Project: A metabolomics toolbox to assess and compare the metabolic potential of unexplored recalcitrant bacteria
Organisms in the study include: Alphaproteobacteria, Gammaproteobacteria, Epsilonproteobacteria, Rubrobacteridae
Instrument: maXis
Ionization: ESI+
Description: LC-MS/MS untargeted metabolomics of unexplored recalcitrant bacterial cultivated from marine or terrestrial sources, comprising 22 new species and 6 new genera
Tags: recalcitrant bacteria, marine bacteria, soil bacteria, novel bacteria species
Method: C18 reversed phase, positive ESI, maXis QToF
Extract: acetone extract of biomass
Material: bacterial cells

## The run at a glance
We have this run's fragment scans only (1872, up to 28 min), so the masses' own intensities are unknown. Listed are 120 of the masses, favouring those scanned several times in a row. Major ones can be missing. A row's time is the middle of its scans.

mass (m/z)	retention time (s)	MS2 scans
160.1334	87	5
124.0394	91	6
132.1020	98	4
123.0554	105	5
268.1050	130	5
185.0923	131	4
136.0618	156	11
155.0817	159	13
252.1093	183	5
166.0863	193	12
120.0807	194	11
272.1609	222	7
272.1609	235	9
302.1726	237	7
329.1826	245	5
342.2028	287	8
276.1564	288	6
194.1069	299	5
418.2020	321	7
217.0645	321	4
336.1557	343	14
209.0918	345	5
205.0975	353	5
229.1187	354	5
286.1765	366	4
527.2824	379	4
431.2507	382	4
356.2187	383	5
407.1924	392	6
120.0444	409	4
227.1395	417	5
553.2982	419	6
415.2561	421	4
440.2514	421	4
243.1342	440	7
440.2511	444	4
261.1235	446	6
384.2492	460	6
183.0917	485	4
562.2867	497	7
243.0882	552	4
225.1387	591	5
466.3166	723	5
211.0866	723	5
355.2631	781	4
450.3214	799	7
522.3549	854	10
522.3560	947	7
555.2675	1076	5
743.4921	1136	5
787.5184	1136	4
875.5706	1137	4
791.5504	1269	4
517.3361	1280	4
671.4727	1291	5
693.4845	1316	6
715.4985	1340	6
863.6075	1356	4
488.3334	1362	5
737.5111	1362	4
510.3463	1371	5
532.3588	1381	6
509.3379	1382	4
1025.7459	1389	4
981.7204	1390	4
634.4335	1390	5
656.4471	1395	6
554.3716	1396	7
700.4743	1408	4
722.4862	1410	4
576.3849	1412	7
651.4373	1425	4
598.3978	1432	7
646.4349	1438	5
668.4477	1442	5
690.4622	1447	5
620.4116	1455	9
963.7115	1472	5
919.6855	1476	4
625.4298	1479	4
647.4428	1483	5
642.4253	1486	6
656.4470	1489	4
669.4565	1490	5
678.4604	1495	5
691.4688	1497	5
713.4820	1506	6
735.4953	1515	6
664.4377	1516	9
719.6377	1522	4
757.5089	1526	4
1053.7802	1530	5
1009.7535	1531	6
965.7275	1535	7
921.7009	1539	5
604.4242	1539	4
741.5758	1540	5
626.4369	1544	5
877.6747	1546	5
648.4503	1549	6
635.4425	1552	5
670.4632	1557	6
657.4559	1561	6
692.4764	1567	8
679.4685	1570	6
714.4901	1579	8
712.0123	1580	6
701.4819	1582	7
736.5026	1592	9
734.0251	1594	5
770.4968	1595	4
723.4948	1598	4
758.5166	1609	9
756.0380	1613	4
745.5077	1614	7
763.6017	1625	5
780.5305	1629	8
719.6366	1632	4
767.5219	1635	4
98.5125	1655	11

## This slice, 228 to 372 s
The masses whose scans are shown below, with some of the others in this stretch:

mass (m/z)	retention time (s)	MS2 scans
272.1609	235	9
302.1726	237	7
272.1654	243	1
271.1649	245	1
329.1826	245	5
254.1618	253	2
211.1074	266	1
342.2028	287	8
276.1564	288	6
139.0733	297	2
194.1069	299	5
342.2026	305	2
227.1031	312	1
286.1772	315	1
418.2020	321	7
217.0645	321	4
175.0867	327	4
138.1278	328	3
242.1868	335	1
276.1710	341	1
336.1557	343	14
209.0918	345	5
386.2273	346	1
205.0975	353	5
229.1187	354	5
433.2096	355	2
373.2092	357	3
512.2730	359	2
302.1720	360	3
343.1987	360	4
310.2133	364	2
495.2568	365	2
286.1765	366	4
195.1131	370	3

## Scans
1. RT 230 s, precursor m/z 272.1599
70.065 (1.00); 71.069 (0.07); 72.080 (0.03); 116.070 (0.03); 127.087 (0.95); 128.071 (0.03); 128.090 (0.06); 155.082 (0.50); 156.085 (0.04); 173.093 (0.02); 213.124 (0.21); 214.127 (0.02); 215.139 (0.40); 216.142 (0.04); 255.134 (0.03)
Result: [M+H]+ of C12H21N3O4; a weak lead is Gly-Pro-Val, CC(C)C(NC(=O)C1CCCN1C(=O)CN)C(=O)O or something close to it. Class: Polypeptides.
Fragment ions:
  215.139 C10H19N2O3+
  213.124 C10H17N2O3+
  155.082 C7H11N2O2+
  127.087 C6H11N2O+
  70.065 C4H8N+

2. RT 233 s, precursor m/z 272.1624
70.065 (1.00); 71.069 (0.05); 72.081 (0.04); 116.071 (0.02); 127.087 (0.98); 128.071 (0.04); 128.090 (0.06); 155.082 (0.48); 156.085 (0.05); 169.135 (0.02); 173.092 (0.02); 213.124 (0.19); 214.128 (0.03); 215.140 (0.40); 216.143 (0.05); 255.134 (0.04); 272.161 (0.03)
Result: [M+H]+ of C12H21N3O4; a weak lead is Gly-Pro-Val, CC(C)C(NC(=O)C1CCCN1C(=O)CN)C(=O)O or something close to it. Class: Polypeptides.
Fragment ions:
  272.161 C12H22N3O4+ precursor
  215.140 C10H19N2O3+
  213.124 C10H17N2O3+
  155.082 C7H11N2O2+
  127.087 C6H11N2O+
  70.065 C4H8N+

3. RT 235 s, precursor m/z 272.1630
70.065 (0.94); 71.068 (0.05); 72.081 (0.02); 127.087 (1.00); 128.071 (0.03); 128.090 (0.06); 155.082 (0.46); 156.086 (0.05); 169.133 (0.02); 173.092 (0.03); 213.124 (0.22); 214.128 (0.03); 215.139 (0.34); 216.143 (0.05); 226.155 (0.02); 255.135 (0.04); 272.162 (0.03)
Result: [M+H]+ of C12H21N3O4; a weak lead is Gly-Pro-Val, CC(C)C(NC(=O)C1CCCN1C(=O)CN)C(=O)O or something close to it. A better scan would help confirm this.
Fragment ions:
  272.162 C12H22N3O4+ precursor
  255.135 C12H19N2O4+
  215.139 C10H19N2O3+
  213.124 C10H17N2O3+
  155.082 C7H11N2O2+
  127.087 C6H11N2O+
  70.065 C4H8N+

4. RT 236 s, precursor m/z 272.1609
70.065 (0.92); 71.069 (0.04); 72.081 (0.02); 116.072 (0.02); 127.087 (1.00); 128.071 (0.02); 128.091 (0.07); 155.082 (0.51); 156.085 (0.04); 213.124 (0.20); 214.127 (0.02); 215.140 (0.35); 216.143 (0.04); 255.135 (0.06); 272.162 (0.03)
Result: [M+H]+ of C12H21N3O4; a weak lead is Gly-Pro-Val, CC(C)C(NC(=O)C1CCCN1C(=O)CN)C(=O)O or something close to it. Class: Polypeptides.
Fragment ions:
  272.162 C12H22N3O4+ precursor
  255.135 C12H19N2O4+
  215.140 C10H19N2O3+
  213.124 C10H17N2O3+
  155.082 C7H11N2O2+
  127.087 C6H11N2O+
  70.065 C4H8N+

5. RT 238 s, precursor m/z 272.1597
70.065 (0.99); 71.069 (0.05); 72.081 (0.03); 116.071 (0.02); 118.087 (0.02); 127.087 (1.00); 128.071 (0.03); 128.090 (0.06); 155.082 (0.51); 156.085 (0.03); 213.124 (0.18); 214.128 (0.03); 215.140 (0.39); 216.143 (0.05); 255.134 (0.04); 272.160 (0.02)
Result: [M+H]+ of C12H21N3O4; a weak lead is Gly-Pro-Val, CC(C)C(NC(=O)C1CCCN1C(=O)CN)C(=O)O or something close to it. Class: Polypeptides.
Fragment ions:
  272.160 C12H22N3O4+ precursor
  255.134 C12H19N2O4+
  215.140 C10H19N2O3+
  213.124 C10H17N2O3+
  155.082 C7H11N2O2+
  127.087 C6H11N2O+
  70.065 C4H8N+

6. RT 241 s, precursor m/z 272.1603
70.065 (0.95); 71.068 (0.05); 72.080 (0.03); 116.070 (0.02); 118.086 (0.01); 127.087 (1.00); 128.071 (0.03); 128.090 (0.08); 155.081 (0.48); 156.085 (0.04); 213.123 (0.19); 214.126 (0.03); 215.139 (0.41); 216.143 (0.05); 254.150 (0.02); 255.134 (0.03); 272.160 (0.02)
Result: [M+H]+ of C12H21N3O4; a weak lead is Gly-Pro-Val, CC(C)C(NC(=O)C1CCCN1C(=O)CN)C(=O)O or something close to it.
Fragment ions:
  272.160 C12H22N3O4+ precursor
  215.139 C10H19N2O3+
  213.123 C10H17N2O3+
  155.081 C7H11N2O2+
  127.087 C6H11N2O+
  70.065 C4H8N+

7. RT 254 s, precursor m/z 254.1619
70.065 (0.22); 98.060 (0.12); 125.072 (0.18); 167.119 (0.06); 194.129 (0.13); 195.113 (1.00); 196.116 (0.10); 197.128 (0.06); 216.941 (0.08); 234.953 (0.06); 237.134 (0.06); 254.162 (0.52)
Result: [M+H]+ of C11H19N5O2; a weak lead is Verpacamide A, NC(N)=NCCCC1NC(=O)C2CCCN2C1=O or something close to it. Class: Carboxylic acids and derivatives.
Fragment ions:
  254.162 C11H20N5O2+ precursor
  237.134 C11H17N4O2+
  197.128 C10H17N2O2+
  195.113 C10H15N2O2+
  194.129 C10H16N3O+
  167.119 C9H15N2O+
  125.072 C6H9N2O+
  98.060 C5H8NO+
  70.065 C4H8N+

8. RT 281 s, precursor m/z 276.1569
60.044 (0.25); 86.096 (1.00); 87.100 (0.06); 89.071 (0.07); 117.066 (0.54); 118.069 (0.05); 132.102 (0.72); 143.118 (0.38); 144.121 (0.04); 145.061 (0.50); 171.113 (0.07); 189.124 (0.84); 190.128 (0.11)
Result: Likely formula C11H21N3O5 ([M+H]+, ion C11H22N3O5+). Class: Carboxylic acids and derivatives.
Fragment ions:
  189.124 C8H17N2O3+
  171.113 C8H15N2O2+
  145.061 C5H9N2O3+
  143.118 C7H15N2O+
  132.102 C6H14NO2+
  117.066 C4H9N2O2+
  89.071 C3H9N2O+
  86.096 C5H12N+
  60.044 C2H6NO+
Structure candidates for C11H21N3O5 [M+H]+, most likely first:
  Ser-Gly-Leu, CC(C)CC(NC(=O)CNC(=O)C(N)CO)C(=O)O: 45%
  Ser-Gly-Ile, CCC(C)C(NC(=O)CNC(=O)C(N)CO)C(=O)O: 5%
  other: 50%

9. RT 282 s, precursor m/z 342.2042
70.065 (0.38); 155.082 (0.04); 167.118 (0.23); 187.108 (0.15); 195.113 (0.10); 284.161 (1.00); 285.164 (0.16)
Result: Likely formula C16H27N3O5 ([M+H]+, ion C16H28N3O5+).
Fragment ions:
  284.161 C13H22N3O4+
  195.113 C10H15N2O2+
  187.108 C8H15N2O3+
  167.118 C9H15N2O+
  155.082 C7H11N2O2+
  70.065 C4H8N+

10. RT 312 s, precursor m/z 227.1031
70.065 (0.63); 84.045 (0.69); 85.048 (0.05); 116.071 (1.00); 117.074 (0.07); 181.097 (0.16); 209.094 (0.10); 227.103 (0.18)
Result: C10H14N2O4, seen as [M+H]+. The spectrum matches PyroGlu-Pro, O=C1CCC(C(=O)N2CCCC2C(=O)O)N1 (MSI level 2). No standard was run, so an isomer is possible.
Fragment ions:
  227.103 C10H15N2O4+ precursor
  181.097 C9H13N2O2+
  116.071 C5H10NO2+
  84.045 C4H6NO+ (*C1CCC(=O)N1)
  70.065 C4H8N+ pyrrolinium (proline/pyrrolidine immonium)

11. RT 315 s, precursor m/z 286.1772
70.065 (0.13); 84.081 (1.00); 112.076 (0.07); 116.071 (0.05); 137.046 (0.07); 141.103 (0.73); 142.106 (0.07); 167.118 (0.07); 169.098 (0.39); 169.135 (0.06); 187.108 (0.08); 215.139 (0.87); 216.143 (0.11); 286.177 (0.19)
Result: Likely formula C13H23N3O4 ([M+H]+, ion C13H24N3O4+).
Fragment ions:
  286.177 C13H24N3O4+ precursor
  215.139 C10H19N2O3+
  187.108 C8H15N2O3+
  169.135 C9H17N2O+
  169.098 C8H13N2O2+
  167.118 C9H15N2O+
  141.103 C7H13N2O+
  116.071 C5H10NO2+
  112.076 C6H10NO+
  84.081 C5H10N+
  70.065 C4H8N+

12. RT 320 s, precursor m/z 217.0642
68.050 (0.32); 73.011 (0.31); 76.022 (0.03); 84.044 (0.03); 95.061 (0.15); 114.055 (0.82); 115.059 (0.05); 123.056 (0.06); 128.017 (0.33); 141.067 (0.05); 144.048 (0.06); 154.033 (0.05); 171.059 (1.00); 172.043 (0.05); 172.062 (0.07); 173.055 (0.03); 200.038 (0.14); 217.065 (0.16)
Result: Likely formula C8H12N2O3S ([M+H]+, ion C8H13N2O3S+). Class: Carboxylic acids and derivatives.
Fragment ions:
  217.065 C8H13N2O3S+ precursor
  200.038 C8H10NO3S+
  172.043 C7H10NO2S+
  171.059 C7H11N2OS+
  154.033 C7H8NOS+
  144.048 C6H10NOS+
  141.067 C6H9N2O2+
  128.017 C5H6NOS+
  123.056 C6H7N2O+
  114.055 C5H8NO2+
  95.061 C5H7N2+
  73.011 C3H5S+
  68.050 C4H6N+

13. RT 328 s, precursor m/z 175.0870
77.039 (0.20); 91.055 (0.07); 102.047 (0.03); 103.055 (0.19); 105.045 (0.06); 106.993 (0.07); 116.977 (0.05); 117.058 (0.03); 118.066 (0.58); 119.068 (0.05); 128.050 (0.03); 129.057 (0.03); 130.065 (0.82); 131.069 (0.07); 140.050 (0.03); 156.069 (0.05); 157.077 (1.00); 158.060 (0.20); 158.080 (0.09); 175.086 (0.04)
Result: Likely formula C10H10N2O ([M+H]+, ion C10H11N2O+).
Fragment ions:
  175.086 C10H11N2O+ precursor
  158.060 C10H8NO+
  157.077 C10H9N2+
  130.065 C9H8N+
  118.066 C8H8N+
  105.045 C6H5N2+
  103.055 C8H7+
  91.055 C7H7+
  77.039 C6H5+
Structure candidates for C10H10N2O [M+H]+, most likely first:
  2-amino-1-(1H-indol-3-yl)ethanone, NCC(=O)c1c[nH]c2ccccc12: 18%
  other: 82%

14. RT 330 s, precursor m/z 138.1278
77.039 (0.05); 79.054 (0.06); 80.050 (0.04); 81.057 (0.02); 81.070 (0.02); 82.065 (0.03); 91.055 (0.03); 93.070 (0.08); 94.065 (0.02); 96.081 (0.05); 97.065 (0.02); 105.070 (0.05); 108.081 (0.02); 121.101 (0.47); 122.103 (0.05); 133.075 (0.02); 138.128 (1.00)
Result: Ion formula C9H16N+; adduct and structure open.
Fragment ions:
  138.128 C9H16N+ precursor
  121.101 C9H13+
  108.081 C7H10N+
  96.081 C6H10N+
  93.070 C7H9+
  82.065 C5H8N+
  81.070 C6H9+
  80.050 C5H6N+
  79.054 C6H7+

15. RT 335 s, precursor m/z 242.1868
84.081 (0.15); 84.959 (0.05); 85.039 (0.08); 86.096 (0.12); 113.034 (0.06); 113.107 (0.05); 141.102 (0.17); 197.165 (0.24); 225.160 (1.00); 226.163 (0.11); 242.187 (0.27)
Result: Likely formula C12H23N3O2 ([M+H]+, ion C12H24N3O2+).
Fragment ions:
  242.187 C12H24N3O2+ precursor
  225.160 C12H21N2O2+
  197.165 C11H21N2O+
  141.102 C7H13N2O+
  113.107 C6H13N2+
  113.034 C4H5N2O2+
  86.096 C5H12N+
  85.039 C3H5N2O+
  84.081 C5H10N+
Structure candidates for C12H23N3O2 [M+H]+, most likely first:
  3-(4-aminobutyl)-6-(2-methylpropyl)piperazine-2,5-dione, CC(C)CC1NC(=O)C(CCCCN)NC1=O: 40%
  3-(4-aminobutyl)-6-[(2S)-butan-2-yl]piperazine-2,5-dione, CCC(C)C1NC(=O)C(CCCCN)NC1=O (in silico): 10%
  other: 50%

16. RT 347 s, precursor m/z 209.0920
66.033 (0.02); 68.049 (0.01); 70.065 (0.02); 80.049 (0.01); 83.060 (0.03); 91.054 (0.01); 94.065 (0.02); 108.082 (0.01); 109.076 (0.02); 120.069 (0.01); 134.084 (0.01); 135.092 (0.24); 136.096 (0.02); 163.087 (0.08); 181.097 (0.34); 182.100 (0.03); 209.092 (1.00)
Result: Likely formula C10H12N2O3 ([M+H]+, ion C10H13N2O3+).
Fragment ions:
  209.092 C10H13N2O3+ precursor
  181.097 C9H13N2O2+
  163.087 C9H11N2O+
  135.092 C8H11N2+
  109.076 C6H9N2+
  94.065 C6H8N+
  83.060 C4H7N2+
  70.065 C4H8N+
  68.049 C4H6N+
  66.033 C4H4N+
Structure candidates for C10H12N2O3 [M+H]+, most likely first:
  O=C(O)C1CCCc2nc3c(n21)COC3: 4%
  O=C(O)C1CCc2nc3c(n2C1)OCC3: 4%
  Cc1nc2n(c(=O)c1C)C(C(=O)O)CC2 (in silico): 3%
  other: 89%

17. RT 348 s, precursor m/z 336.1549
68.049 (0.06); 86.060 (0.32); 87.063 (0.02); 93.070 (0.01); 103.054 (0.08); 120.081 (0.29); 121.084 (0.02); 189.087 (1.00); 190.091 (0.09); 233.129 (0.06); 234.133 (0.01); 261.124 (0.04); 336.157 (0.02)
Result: Likely formula C16H21N3O5 ([M+H]+, ion C16H22N3O5+). Class: Carboxylic acids and derivatives.
Fragment ions:
  336.157 C16H22N3O5+ precursor
  233.129 C13H17N2O2+
  189.087 C7H13N2O4+
  120.081 C8H10N+
  103.054 C8H7+
  86.060 C4H8NO+
  68.049 C4H6N+
Structure candidates for C16H21N3O5 [M+H]+, most likely first:
  NC(Cc1ccccc1)C(=O)N1CC(O)CC1C(=O)NCC(=O)O (in silico): 22%
  other: 78%

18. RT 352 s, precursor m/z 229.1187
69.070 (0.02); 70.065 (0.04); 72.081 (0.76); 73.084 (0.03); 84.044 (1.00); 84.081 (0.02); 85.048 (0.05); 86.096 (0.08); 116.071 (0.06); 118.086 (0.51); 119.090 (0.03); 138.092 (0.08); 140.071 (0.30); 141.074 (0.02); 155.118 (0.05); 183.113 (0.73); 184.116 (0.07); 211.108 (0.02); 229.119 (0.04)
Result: Ion formula C10H17N2O4+; adduct and structure open. Class: Carboxylic acids and derivatives.
Fragment ions:
  229.119 C10H17N2O4+ precursor
  183.113 C9H15N2O2+
  155.118 C8H15N2O+
  140.071 C7H10NO2+
  138.092 C8H12NO+
  118.086 C5H12NO2+
  116.071 C5H10NO2+
  86.096 C5H12N+
  84.044 C4H6NO+
  72.081 C4H10N+
Structure candidates for C10H16N2O4 [M+H]+, most likely first:
  Pyroglutamylvaline, CC(C)C(NC(=O)C1CCC(=O)N1)C(=O)O: 29%
  3-(3,6-dioxo-5-propan-2-ylpiperazin-2-yl)propanoic acid, CC(C)C1NC(=O)C(CCC(=O)O)NC1=O: 7%
  other: 64%

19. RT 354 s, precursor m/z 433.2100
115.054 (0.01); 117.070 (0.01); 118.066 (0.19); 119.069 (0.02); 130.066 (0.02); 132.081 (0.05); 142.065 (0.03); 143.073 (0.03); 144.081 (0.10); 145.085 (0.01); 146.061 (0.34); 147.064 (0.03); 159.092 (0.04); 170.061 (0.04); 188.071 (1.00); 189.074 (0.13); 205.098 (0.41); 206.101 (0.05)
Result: Likely formula C21H28N4O6 ([M+H]+, ion C21H29N4O6+).
Fragment ions:
  205.098 C11H13N2O2+
  188.071 C11H10NO2+
  170.061 C11H8NO+
  159.092 C10H11N2+
  146.061 C9H8NO+
  144.081 C10H10N+
  132.081 C9H10N+
  118.066 C8H8N+

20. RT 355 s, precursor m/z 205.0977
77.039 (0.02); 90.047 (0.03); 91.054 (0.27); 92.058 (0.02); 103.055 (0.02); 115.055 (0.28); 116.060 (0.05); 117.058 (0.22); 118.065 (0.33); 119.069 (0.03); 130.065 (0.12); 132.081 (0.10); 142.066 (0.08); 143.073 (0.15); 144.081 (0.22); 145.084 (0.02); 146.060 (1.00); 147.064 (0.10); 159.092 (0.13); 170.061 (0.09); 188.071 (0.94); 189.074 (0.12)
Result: Neutral formula C11H12N2O2 ([M+H]+); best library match Tryptophan, SMILES c12ccccc1[nH]cc2CC(N)C(=O)O. (Indoles and derivatives).
Fragment ions:
  188.071 C11H10NO2+
  170.061 C11H8NO+
  159.092 C10H11N2+ tryptophan immonium
  146.060 C9H8NO+
  144.081 C10H10N+
  142.066 C10H8N+
  132.081 C9H10N+ (*Cc1c[nH]c2ccccc12)
  130.065 C9H8N+ indolylmethyl (quinolinium)
  118.065 C8H8N+ (*c1c[nH]c2ccccc12)
  115.055 C9H7+
  91.054 C7H7+

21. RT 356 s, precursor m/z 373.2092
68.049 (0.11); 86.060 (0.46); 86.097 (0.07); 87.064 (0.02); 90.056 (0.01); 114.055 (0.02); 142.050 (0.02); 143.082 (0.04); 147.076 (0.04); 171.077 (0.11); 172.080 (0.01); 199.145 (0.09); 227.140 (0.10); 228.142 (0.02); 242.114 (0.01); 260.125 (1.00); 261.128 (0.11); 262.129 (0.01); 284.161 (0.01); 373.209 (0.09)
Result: Likely formula C16H28N4O6 ([M+H]+, ion C16H29N4O6+). Class: Carboxylic acids and derivatives.
Fragment ions:
  373.209 C16H29N4O6+ precursor
  260.125 C10H18N3O5+
  227.140 C11H19N2O3+
  199.145 C10H19N2O2+
  171.077 C7H11N2O3+
  86.097 C5H12N+
  86.060 C4H8NO+
  68.049 C4H6N+

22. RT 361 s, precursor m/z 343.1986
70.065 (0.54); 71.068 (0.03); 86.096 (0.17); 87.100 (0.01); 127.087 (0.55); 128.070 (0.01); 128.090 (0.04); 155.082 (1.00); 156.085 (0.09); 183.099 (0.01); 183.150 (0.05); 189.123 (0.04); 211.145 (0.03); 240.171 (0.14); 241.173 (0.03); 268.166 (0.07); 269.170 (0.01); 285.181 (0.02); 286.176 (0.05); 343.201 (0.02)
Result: Likely formula C15H26N4O5 ([M+H]+, ion C15H27N4O5+). Class: Polypeptides.
Fragment ions:
  343.201 C15H27N4O5+ precursor
  286.176 C13H24N3O4+
  268.166 C13H22N3O3+
  240.171 C12H22N3O2+
  183.150 C10H19N2O+
  155.082 C7H11N2O2+
  127.087 C6H11N2O+
  86.096 C5H12N+
  70.065 C4H8N+

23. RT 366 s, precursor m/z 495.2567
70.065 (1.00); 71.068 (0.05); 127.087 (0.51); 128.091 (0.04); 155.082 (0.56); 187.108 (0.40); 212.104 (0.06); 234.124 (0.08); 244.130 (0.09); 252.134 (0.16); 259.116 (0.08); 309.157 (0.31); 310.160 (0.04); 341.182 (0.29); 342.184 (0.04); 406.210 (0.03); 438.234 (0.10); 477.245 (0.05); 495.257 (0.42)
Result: Likely formula C22H34N6O7 ([M+H]+, ion C22H35N6O7+). Class: Polypeptides.
Fragment ions:
  495.257 C22H35N6O7+ precursor
  477.245 C22H33N6O6+
  438.234 C20H32N5O6+
  341.182 C15H25N4O5+
  309.157 C14H21N4O4+
  252.134 C12H18N3O3+
  244.130 C10H18N3O4+
  234.124 C12H16N3O2+
  212.104 C9H14N3O3+
  187.108 C8H15N2O3+
  155.082 C7H11N2O2+
  127.087 C6H11N2O+
  70.065 C4H8N+
Structure candidates for C22H34N6O7 [M+H]+, most likely first:
  NCC(=O)N1CCCC1C(=O)N1CCCC1C(=O)N1CCCC1C(=O)NC(CCC(N)=O)C(=O)O (in silico): 23%
  other: 77%

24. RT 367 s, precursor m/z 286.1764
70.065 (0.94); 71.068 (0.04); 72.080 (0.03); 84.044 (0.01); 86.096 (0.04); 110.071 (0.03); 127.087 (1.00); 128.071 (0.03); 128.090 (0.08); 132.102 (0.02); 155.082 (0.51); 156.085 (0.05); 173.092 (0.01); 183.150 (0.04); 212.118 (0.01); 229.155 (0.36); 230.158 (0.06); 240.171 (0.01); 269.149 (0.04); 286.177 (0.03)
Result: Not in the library, but it fragments like diprotin A (CCC(C)C(N)C(=O)N1CCCC1C(=O)NC(C(=O)O)C(C)CC) offset by -56.0626 = -C4H8. That gives C13H23N3O4 ([M+H]+). The link is tentative.
Fragment ions:
  286.177 C13H24N3O4+ precursor
  229.155 C11H21N2O3+
  183.150 C10H19N2O+
  173.092 C7H13N2O3+
  155.082 C7H11N2O2+
  132.102 C6H14NO2+
  127.087 C6H11N2O+
  86.096 C5H12N+
  84.044 C4H6NO+
  72.080 C4H10N+
  70.065 C4H8N+

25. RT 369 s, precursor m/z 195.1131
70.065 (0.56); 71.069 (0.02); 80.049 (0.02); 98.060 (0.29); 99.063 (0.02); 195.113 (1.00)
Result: Ion formula C10H15N2O2+; adduct and structure open.
Fragment ions:
  195.113 C10H15N2O2+ precursor
  98.060 C5H8NO+
  70.065 C4H8N+

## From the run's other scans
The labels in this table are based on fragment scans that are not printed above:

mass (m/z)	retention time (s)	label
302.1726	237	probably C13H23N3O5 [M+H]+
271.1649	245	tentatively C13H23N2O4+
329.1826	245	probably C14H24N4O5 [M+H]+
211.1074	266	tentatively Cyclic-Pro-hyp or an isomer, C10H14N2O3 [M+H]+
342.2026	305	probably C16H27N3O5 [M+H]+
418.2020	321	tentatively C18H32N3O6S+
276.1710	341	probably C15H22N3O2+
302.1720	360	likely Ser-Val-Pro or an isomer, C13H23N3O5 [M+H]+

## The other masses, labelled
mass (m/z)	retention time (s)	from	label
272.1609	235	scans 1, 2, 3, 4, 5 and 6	tentatively Gly-Pro-Val or an isomer, C12H21N3O4 [M+H]+
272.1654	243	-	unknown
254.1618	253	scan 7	tentatively Verpacamide A or an isomer, C11H19N5O2 [M+H]+
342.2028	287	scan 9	probably C16H27N3O5 [M+H]+
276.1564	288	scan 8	probably C11H21N3O5 [M+H]+
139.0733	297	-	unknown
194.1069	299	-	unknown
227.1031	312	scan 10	putatively PyroGlu-Pro, C10H14N2O4 [M+H]+
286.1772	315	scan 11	probably C13H23N3O4 [M+H]+
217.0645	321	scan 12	probably C8H12N2O3S [M+H]+
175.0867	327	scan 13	probably C10H10N2O [M+H]+
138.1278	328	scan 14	C9H16N+
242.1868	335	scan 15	probably C12H23N3O2 [M+H]+
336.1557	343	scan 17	probably C16H21N3O5 [M+H]+
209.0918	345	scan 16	probably C10H12N2O3 [M+H]+
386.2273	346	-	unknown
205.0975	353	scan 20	putatively Tryptophan, C11H12N2O2 [M+H]+
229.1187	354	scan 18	C10H17N2O4+
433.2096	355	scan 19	probably C21H28N4O6 [M+H]+
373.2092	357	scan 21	probably C16H28N4O6 [M+H]+
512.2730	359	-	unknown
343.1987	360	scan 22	probably C15H26N4O5 [M+H]+
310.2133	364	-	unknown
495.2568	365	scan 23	probably C22H34N6O7 [M+H]+
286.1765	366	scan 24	probably C13H23N3O4 [M+H]+
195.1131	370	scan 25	C10H15N2O2+